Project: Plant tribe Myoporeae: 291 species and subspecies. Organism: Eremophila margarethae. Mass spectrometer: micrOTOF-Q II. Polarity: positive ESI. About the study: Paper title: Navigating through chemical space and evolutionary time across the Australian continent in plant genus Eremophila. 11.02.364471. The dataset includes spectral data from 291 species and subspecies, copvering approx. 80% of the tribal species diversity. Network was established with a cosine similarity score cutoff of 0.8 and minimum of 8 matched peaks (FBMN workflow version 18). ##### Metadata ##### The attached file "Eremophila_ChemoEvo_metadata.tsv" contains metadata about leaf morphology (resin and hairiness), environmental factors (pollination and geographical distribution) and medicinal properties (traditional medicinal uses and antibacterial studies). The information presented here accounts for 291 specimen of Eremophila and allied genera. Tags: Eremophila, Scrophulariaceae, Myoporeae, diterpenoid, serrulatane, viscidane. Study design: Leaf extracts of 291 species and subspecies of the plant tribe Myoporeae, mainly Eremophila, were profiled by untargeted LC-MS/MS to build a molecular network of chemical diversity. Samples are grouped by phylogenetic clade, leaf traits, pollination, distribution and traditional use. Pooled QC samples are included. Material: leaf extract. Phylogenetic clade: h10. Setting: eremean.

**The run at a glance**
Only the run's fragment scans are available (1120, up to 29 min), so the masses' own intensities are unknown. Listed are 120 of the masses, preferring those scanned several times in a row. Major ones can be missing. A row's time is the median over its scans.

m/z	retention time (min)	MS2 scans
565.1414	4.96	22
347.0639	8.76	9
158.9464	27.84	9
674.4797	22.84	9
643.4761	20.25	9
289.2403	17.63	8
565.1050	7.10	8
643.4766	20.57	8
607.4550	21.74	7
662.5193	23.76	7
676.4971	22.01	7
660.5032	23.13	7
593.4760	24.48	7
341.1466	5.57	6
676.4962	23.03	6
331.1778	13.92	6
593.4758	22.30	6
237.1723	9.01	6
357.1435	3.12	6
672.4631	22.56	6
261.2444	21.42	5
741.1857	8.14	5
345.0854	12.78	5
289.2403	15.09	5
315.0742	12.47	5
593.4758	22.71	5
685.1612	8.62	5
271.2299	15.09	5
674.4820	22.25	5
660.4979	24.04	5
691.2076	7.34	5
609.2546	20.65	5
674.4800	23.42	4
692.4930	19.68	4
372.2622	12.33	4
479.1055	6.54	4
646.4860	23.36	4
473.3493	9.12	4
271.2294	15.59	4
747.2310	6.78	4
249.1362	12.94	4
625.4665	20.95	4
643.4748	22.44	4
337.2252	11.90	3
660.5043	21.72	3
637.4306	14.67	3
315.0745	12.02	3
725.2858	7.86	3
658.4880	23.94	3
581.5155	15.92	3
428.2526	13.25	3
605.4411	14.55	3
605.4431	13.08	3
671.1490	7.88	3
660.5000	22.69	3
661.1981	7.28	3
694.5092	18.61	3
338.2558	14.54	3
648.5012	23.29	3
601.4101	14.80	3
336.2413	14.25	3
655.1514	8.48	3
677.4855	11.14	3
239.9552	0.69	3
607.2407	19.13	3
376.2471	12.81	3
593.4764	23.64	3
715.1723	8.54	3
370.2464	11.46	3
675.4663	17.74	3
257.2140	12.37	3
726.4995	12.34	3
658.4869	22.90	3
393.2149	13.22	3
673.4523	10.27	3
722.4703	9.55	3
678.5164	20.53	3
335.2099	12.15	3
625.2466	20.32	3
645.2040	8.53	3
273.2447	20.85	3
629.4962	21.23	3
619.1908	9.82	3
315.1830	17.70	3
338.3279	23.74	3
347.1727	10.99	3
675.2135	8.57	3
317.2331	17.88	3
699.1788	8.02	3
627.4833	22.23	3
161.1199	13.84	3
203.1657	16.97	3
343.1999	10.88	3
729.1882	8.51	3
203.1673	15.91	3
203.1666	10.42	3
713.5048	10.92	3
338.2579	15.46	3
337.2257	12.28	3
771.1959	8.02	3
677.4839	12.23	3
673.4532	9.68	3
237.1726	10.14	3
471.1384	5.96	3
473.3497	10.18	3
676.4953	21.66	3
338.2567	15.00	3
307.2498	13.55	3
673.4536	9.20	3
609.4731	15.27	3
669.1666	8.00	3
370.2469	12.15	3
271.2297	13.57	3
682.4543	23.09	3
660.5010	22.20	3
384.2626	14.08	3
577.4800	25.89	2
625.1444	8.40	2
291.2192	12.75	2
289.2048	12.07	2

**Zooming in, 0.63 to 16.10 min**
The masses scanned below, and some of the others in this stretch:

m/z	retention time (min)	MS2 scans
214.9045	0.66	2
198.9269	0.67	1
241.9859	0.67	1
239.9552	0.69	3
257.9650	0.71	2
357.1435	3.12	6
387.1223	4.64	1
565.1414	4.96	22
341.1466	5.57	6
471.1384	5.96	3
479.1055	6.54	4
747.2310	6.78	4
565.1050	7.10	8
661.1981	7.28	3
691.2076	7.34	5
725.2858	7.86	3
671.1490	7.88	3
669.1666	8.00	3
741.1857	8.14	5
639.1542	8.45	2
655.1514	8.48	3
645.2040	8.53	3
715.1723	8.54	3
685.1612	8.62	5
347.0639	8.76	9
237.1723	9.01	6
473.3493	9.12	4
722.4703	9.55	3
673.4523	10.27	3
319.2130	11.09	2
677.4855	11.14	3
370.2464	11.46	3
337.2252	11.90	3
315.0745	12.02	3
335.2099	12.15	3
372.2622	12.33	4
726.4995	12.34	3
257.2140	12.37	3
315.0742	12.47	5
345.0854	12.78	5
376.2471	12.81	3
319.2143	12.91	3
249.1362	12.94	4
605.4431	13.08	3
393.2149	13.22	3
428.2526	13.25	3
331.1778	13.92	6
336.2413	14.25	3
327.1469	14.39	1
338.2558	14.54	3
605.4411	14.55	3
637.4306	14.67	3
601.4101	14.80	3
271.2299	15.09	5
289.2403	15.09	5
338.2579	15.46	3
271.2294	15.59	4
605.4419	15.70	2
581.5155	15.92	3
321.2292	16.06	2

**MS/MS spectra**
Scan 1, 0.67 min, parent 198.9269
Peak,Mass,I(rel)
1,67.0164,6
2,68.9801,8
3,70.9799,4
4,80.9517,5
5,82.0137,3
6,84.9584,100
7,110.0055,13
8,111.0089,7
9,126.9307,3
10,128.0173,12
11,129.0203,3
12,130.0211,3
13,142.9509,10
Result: Likely inorganic or metal-containing ion.

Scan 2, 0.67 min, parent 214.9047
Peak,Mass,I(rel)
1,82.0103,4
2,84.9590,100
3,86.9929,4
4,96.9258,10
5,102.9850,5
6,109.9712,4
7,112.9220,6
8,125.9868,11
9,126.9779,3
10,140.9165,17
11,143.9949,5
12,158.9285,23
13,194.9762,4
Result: Likely inorganic or metal-containing ion.

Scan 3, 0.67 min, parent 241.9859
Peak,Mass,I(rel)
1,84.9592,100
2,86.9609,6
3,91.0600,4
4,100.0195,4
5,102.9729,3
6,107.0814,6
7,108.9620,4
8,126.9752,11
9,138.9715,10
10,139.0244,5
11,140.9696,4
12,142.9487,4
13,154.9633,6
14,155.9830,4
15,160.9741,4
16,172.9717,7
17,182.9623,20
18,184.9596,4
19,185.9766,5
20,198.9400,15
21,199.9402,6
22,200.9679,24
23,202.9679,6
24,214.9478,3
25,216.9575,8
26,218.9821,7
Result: Likely inorganic or metal-containing ion.

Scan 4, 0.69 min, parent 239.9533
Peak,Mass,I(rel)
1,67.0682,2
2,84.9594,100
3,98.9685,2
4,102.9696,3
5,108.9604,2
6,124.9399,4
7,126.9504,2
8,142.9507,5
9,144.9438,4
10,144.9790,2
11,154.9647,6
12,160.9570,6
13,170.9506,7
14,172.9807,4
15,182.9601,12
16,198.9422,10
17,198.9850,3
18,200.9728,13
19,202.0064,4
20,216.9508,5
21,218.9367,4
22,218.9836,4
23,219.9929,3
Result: Likely inorganic or metal-containing ion.

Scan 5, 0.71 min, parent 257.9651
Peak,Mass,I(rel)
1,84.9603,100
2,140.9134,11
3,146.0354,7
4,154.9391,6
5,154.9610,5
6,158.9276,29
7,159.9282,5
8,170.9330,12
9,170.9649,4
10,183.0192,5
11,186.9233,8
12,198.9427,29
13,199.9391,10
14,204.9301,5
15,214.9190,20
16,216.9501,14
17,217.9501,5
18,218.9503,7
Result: Likely inorganic or metal-containing ion.

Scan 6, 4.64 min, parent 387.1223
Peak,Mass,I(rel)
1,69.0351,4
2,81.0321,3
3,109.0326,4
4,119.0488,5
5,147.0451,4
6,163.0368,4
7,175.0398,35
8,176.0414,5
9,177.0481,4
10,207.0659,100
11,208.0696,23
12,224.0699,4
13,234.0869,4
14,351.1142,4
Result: Ion C15H24NaO10+, likely [M+Na]+ of C15H24O10; structure open. Another ion of the same compound would help confirm this.
Fragment ions: 207.0659: C11H11O4+; 175.0398: C10H7O3+; 119.0488: C8H7O+; 69.0351: C4H5O+

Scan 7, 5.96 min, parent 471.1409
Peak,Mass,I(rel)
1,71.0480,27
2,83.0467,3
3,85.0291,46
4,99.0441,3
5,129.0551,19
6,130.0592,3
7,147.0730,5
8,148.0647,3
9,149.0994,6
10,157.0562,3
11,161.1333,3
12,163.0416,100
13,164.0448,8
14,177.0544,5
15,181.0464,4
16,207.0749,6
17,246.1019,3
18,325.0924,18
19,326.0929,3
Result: Likely metal adduct ion.

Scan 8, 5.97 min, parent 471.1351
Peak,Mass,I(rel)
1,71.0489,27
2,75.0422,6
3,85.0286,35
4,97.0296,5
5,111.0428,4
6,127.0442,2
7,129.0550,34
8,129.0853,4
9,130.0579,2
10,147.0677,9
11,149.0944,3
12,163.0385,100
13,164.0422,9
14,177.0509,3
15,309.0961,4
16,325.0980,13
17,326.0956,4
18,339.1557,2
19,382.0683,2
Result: Likely metal adduct ion.

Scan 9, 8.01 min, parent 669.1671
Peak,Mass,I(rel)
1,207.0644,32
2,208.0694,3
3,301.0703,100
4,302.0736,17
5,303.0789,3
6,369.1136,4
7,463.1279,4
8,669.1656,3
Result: Tentative composition C29H33O18+.
Fragment ions: 669.1656: C29H33O18+ precursor; 301.0703: C16H13O6+; 207.0644: C11H11O4+

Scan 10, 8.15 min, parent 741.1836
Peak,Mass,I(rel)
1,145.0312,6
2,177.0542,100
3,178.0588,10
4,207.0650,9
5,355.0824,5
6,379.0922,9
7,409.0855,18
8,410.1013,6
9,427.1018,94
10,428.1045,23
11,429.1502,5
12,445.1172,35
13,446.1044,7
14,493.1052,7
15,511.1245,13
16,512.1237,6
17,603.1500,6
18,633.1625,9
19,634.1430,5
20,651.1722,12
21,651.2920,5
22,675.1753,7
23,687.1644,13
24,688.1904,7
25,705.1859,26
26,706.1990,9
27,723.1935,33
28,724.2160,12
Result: Tentative composition C32H37O20+.
Fragment ions: 675.1753: C28H35O19+ (loss of C4H2O); 633.1625: C26H33O18+ (loss of C6H4O2); 603.1500: C25H31O17+ (loss of C7H6O3); 493.1052: C15H25O18+; 429.1502: C23H25O8+; 427.1018: C22H19O9+; 409.0855: C11H21O16+; 379.0922: C25H15O4+; 355.0824: C19H15O7+; 207.0650: C11H11O4+; 177.0542: C10H9O3+

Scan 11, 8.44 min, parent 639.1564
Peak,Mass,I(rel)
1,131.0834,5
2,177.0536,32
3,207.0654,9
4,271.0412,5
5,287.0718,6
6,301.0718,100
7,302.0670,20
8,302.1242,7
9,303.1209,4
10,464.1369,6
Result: Tentative composition C28H31O17+. A better scan would help confirm this.
Candidates for C28H30O17 [M+H]+, with the chance of each: 0.13 COc1cc(-c2cc(=O)c3c(O)cc(OC4OC(CO)C(O)C(O)C4OC4OC(C(=O)O)C(O)C(O)C4O)cc3o2)ccc1O; 0.87 other
Fragment ions: 303.1209: C17H19O5+; 301.0718: C16H13O6+; 287.0718: C19H11O3+; 207.0654: C11H11O4+; 177.0536: C10H9O3+

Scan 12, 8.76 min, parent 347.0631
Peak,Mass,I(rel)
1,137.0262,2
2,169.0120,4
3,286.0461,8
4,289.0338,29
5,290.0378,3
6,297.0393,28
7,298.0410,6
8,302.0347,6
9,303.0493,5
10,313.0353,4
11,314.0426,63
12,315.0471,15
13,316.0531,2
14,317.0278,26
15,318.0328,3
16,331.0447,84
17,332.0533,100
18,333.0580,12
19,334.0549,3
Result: Likely metal adduct ion. A better scan would help confirm this.

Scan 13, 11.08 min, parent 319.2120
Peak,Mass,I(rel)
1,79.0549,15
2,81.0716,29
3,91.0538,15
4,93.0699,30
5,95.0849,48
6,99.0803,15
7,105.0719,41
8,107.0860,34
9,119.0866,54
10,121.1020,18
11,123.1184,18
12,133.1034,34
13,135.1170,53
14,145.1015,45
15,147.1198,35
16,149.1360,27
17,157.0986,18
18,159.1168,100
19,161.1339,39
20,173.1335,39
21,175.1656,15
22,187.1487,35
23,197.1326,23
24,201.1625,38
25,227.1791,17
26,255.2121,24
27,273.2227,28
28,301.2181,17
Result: Tentative composition C16H31O6+. This spectrum alone may not be enough to confirm it.
Fragment ions: 201.1625: C15H21+; 187.1487: C14H19+; 173.1335: C13H17+; 161.1339: C12H17+; 145.1015: C11H13+; 135.1170: C10H15+; 123.1184: C9H15+ (loss of C7H16O6); 119.0866: C9H11+; 107.0860: C8H11+; 99.0803: C6H11O+; 95.0849: C7H11+; 93.0699: C7H9+; 91.0538: C7H7+; 81.0716: C6H9+; 79.0549: C6H7+

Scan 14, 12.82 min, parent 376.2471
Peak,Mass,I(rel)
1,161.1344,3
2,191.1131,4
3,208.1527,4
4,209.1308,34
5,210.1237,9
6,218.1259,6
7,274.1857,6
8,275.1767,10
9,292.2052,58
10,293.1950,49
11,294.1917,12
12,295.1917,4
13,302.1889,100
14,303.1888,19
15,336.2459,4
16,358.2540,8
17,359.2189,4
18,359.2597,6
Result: Tentative composition C22H34NO4+. A better scan would help confirm this.

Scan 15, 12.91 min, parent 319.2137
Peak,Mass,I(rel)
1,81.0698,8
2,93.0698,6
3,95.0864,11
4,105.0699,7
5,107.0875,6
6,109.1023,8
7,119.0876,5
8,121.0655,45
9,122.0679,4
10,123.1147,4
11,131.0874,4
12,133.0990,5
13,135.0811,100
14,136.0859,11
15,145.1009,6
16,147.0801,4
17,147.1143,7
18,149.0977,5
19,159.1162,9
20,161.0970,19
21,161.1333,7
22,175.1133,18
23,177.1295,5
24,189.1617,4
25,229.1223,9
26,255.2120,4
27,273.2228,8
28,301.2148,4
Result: Tentative composition C16H31O6+. This spectrum alone may not be enough to confirm it.
Fragment ions: 175.1133: C12H15O+; 161.1333: C12H17+; 161.0970: C11H13O+; 149.0977: C10H13O+; 147.0801: C10H11O+; 145.1009: C11H13+; 135.0811: C9H11O+; 121.0655: C8H9O+; 109.1023: C8H13+; 105.0699: C8H9+; 95.0864: C7H11+; 93.0698: C7H9+; 81.0698: C6H9+

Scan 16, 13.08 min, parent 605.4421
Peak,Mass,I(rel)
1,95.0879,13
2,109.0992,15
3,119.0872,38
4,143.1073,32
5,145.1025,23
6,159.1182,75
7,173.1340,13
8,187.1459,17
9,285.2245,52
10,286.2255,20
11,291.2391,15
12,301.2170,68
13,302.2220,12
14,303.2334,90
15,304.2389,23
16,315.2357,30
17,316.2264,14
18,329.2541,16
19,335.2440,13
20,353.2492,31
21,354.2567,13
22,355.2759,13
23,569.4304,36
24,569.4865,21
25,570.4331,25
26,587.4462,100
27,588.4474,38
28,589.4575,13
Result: Tentative composition C36H61O7+.
Fragment ions: 353.2492: C17H37O7+; 335.2440: C17H35O6+; 303.2334: C20H31O2+; 301.2170: C20H29O2+; 187.1459: C14H19+; 173.1340: C13H17+; 145.1025: C11H13+; 143.1073: C8H15O2+; 119.0872: C9H11+; 109.0992: C8H13+

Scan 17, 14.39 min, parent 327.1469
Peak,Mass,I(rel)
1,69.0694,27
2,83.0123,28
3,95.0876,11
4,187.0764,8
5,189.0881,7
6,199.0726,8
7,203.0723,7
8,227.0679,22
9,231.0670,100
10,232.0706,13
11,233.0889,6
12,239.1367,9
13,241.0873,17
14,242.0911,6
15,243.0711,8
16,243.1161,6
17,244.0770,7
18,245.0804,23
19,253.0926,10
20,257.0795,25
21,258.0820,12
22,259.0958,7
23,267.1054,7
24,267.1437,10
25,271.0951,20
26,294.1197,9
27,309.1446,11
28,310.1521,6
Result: Likely metal adduct ion.

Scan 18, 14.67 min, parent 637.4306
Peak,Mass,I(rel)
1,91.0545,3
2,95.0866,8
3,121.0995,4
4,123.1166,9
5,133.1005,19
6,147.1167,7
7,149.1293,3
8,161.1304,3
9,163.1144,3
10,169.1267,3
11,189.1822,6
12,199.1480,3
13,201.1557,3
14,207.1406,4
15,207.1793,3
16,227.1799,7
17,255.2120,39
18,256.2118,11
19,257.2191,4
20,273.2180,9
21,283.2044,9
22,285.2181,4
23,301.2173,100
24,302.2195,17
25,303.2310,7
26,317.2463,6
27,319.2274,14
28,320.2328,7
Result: Tentative composition C36H61O9+. A better scan would help confirm this.
Fragment ions: 319.2274: C20H31O3+; 317.2463: C21H33O2+; 303.2310: C20H31O2+; 301.2173: C20H29O2+; 285.2181: C20H29O+; 283.2044: C20H27O+; 273.2180: C19H29O+; 255.2120: C19H27+; 227.1799: C17H23+; 147.1167: C11H15+; 133.1005: C10H13+; 123.1166: C9H15+; 95.0866: C7H11+

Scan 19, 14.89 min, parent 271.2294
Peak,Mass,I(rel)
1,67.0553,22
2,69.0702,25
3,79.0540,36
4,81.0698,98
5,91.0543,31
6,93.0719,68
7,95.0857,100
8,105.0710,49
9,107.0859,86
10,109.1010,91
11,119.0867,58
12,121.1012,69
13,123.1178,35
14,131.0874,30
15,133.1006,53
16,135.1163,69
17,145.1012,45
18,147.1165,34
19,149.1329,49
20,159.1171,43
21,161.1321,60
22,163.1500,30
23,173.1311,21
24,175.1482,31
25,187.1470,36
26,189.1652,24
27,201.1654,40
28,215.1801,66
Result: Tentative composition C16H31O3+.
Fragment ions: 201.1654: C15H21+; 189.1652: C14H21+; 187.1470: C14H19+; 175.1482: C13H19+; 173.1311: C13H17+; 149.1329: C11H17+; 147.1165: C11H15+; 145.1012: C11H13+; 135.1163: C10H15+; 133.1006: C10H13+; 123.1178: C9H15+ (loss of C7H16O3); 119.0867: C9H11+; 109.1010: C8H13+ (loss of C8H18O3); 107.0859: C8H11+; 105.0710: C8H9+; 95.0857: C7H11+ (loss of C9H20O3); 91.0543: C7H7+; 81.0698: C6H9+ (loss of C10H22O3); 79.0540: C6H7+; 69.0702: C5H9+; 67.0553: C5H7+

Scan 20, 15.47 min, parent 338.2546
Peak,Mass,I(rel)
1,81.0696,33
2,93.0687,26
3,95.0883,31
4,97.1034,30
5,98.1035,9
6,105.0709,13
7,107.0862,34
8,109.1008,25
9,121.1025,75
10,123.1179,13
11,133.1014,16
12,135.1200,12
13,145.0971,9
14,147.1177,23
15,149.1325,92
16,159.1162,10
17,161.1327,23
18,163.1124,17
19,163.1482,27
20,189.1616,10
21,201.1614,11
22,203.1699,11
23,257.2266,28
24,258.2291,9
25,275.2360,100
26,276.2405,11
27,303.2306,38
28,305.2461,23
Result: Tentative composition C16H36NO6+. This spectrum alone may not be enough to confirm it.
Fragment ions: 189.1616: C14H21+; 163.1482: C12H19+; 163.1124: C11H15O+; 161.1327: C12H17+; 149.1325: C11H17+; 147.1177: C11H15+; 133.1014: C10H13+; 123.1179: C9H15+; 109.1008: C8H13+; 107.0862: C8H11+; 105.0709: C8H9+; 93.0687: C7H9+; 81.0696: C6H9+

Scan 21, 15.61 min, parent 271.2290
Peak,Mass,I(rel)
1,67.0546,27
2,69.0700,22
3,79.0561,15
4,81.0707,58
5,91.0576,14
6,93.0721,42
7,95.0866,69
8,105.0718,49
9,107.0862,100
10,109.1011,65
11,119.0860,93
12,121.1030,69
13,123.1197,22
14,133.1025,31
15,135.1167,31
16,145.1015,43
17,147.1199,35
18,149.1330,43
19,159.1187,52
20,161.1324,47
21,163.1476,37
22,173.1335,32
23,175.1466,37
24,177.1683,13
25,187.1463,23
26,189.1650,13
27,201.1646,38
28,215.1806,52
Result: Tentative composition C16H31O3+.
Fragment ions: 201.1646: C15H21+; 189.1650: C14H21+; 187.1463: C14H19+; 175.1466: C13H19+; 173.1335: C13H17+; 149.1330: C11H17+; 145.1015: C11H13+; 135.1167: C10H15+; 133.1025: C10H13+; 119.0860: C9H11+; 109.1011: C8H13+ (loss of C8H18O3); 107.0862: C8H11+; 95.0866: C7H11+ (loss of C9H20O3); 81.0707: C6H9+ (loss of C10H22O3); 69.0700: C5H9+; 67.0546: C5H7+

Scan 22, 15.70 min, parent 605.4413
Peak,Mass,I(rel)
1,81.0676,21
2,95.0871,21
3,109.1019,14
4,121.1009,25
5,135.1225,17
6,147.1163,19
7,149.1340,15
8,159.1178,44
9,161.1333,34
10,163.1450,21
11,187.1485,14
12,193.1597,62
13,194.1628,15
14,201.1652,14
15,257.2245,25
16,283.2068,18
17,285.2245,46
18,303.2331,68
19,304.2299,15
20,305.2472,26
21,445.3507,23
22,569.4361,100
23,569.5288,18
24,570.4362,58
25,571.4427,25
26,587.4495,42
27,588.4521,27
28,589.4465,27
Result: Tentative composition C36H61O7+.

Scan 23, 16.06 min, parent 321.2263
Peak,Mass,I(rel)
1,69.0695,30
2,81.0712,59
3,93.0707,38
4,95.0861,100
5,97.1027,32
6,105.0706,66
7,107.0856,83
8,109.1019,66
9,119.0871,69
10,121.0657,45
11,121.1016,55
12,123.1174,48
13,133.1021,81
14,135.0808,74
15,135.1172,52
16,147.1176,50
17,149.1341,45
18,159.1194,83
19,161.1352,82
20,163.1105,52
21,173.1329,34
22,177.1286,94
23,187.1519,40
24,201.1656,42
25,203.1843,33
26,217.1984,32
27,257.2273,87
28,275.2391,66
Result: Tentative composition C16H33O6+. This spectrum alone may not be enough to confirm it.
Fragment ions: 201.1656: C15H21+; 173.1329: C13H17+; 163.1105: C11H15O+; 149.1341: C11H17+; 147.1176: C11H15+; 135.1172: C10H15+; 135.0808: C9H11O+; 133.1021: C10H13+; 123.1174: C9H15+; 121.0657: C8H9O+; 119.0871: C9H11+; 109.1019: C8H13+; 107.0856: C8H11+; 105.0706: C8H9+; 97.1027: C7H13+; 95.0861: C7H11+; 93.0707: C7H9+; 81.0712: C6H9+; 69.0695: C5H9+

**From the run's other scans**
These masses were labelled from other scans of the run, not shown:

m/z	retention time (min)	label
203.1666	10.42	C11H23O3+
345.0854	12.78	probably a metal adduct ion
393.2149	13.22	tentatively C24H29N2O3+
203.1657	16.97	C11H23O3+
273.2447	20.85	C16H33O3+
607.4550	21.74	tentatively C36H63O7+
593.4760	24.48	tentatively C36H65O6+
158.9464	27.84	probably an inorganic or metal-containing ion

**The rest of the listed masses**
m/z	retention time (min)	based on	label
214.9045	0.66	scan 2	probably an inorganic or metal-containing ion
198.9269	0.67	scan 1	probably an inorganic or metal-containing ion
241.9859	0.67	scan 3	probably an inorganic or metal-containing ion
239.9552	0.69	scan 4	probably an inorganic or metal-containing ion
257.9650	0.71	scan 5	probably an inorganic or metal-containing ion
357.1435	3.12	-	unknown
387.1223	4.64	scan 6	probably C15H24O10 [M+Na]+
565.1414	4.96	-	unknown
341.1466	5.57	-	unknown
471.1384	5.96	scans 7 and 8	probably a metal adduct ion
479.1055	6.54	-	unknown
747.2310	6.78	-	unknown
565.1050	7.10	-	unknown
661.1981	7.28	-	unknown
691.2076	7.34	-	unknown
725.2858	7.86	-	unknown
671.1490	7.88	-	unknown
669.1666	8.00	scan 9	tentatively C29H33O18+
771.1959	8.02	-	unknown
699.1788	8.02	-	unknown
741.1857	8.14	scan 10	tentatively C32H37O20+
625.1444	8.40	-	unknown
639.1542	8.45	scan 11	tentatively C28H31O17+
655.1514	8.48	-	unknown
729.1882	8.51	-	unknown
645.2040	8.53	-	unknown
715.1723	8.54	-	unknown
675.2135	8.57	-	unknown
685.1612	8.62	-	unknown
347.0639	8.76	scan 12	probably a metal adduct ion
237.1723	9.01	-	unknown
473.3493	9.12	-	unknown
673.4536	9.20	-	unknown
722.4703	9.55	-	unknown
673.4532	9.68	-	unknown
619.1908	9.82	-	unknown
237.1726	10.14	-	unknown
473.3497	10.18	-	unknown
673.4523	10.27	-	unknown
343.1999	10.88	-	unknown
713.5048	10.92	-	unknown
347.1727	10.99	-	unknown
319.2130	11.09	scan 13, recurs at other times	tentatively C16H31O6+ (perhaps background, or a peak's tail)
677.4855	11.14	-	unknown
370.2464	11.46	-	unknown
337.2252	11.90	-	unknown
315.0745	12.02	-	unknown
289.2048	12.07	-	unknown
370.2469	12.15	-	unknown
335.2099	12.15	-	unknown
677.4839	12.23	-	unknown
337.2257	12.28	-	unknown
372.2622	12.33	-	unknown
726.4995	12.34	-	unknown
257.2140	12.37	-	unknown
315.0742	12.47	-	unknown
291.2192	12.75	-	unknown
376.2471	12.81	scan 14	tentatively C22H34NO4+
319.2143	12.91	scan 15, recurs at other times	tentatively C16H31O6+ (perhaps background, or a peak's tail)
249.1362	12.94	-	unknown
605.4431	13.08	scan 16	tentatively C36H61O7+
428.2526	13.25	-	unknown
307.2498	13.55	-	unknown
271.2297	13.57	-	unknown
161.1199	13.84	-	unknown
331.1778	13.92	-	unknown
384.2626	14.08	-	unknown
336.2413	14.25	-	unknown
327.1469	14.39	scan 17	probably a metal adduct ion
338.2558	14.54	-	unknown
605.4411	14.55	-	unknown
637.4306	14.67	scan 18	tentatively C36H61O9+
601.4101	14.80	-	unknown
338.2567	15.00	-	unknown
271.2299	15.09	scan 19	tentatively C16H31O3+
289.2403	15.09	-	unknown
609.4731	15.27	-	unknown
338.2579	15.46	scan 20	tentatively C16H36NO6+
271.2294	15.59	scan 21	tentatively C16H31O3+
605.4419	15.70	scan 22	tentatively C36H61O7+
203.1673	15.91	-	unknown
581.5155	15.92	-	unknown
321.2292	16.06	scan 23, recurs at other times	tentatively C16H33O6+ (perhaps background, or a peak's tail)
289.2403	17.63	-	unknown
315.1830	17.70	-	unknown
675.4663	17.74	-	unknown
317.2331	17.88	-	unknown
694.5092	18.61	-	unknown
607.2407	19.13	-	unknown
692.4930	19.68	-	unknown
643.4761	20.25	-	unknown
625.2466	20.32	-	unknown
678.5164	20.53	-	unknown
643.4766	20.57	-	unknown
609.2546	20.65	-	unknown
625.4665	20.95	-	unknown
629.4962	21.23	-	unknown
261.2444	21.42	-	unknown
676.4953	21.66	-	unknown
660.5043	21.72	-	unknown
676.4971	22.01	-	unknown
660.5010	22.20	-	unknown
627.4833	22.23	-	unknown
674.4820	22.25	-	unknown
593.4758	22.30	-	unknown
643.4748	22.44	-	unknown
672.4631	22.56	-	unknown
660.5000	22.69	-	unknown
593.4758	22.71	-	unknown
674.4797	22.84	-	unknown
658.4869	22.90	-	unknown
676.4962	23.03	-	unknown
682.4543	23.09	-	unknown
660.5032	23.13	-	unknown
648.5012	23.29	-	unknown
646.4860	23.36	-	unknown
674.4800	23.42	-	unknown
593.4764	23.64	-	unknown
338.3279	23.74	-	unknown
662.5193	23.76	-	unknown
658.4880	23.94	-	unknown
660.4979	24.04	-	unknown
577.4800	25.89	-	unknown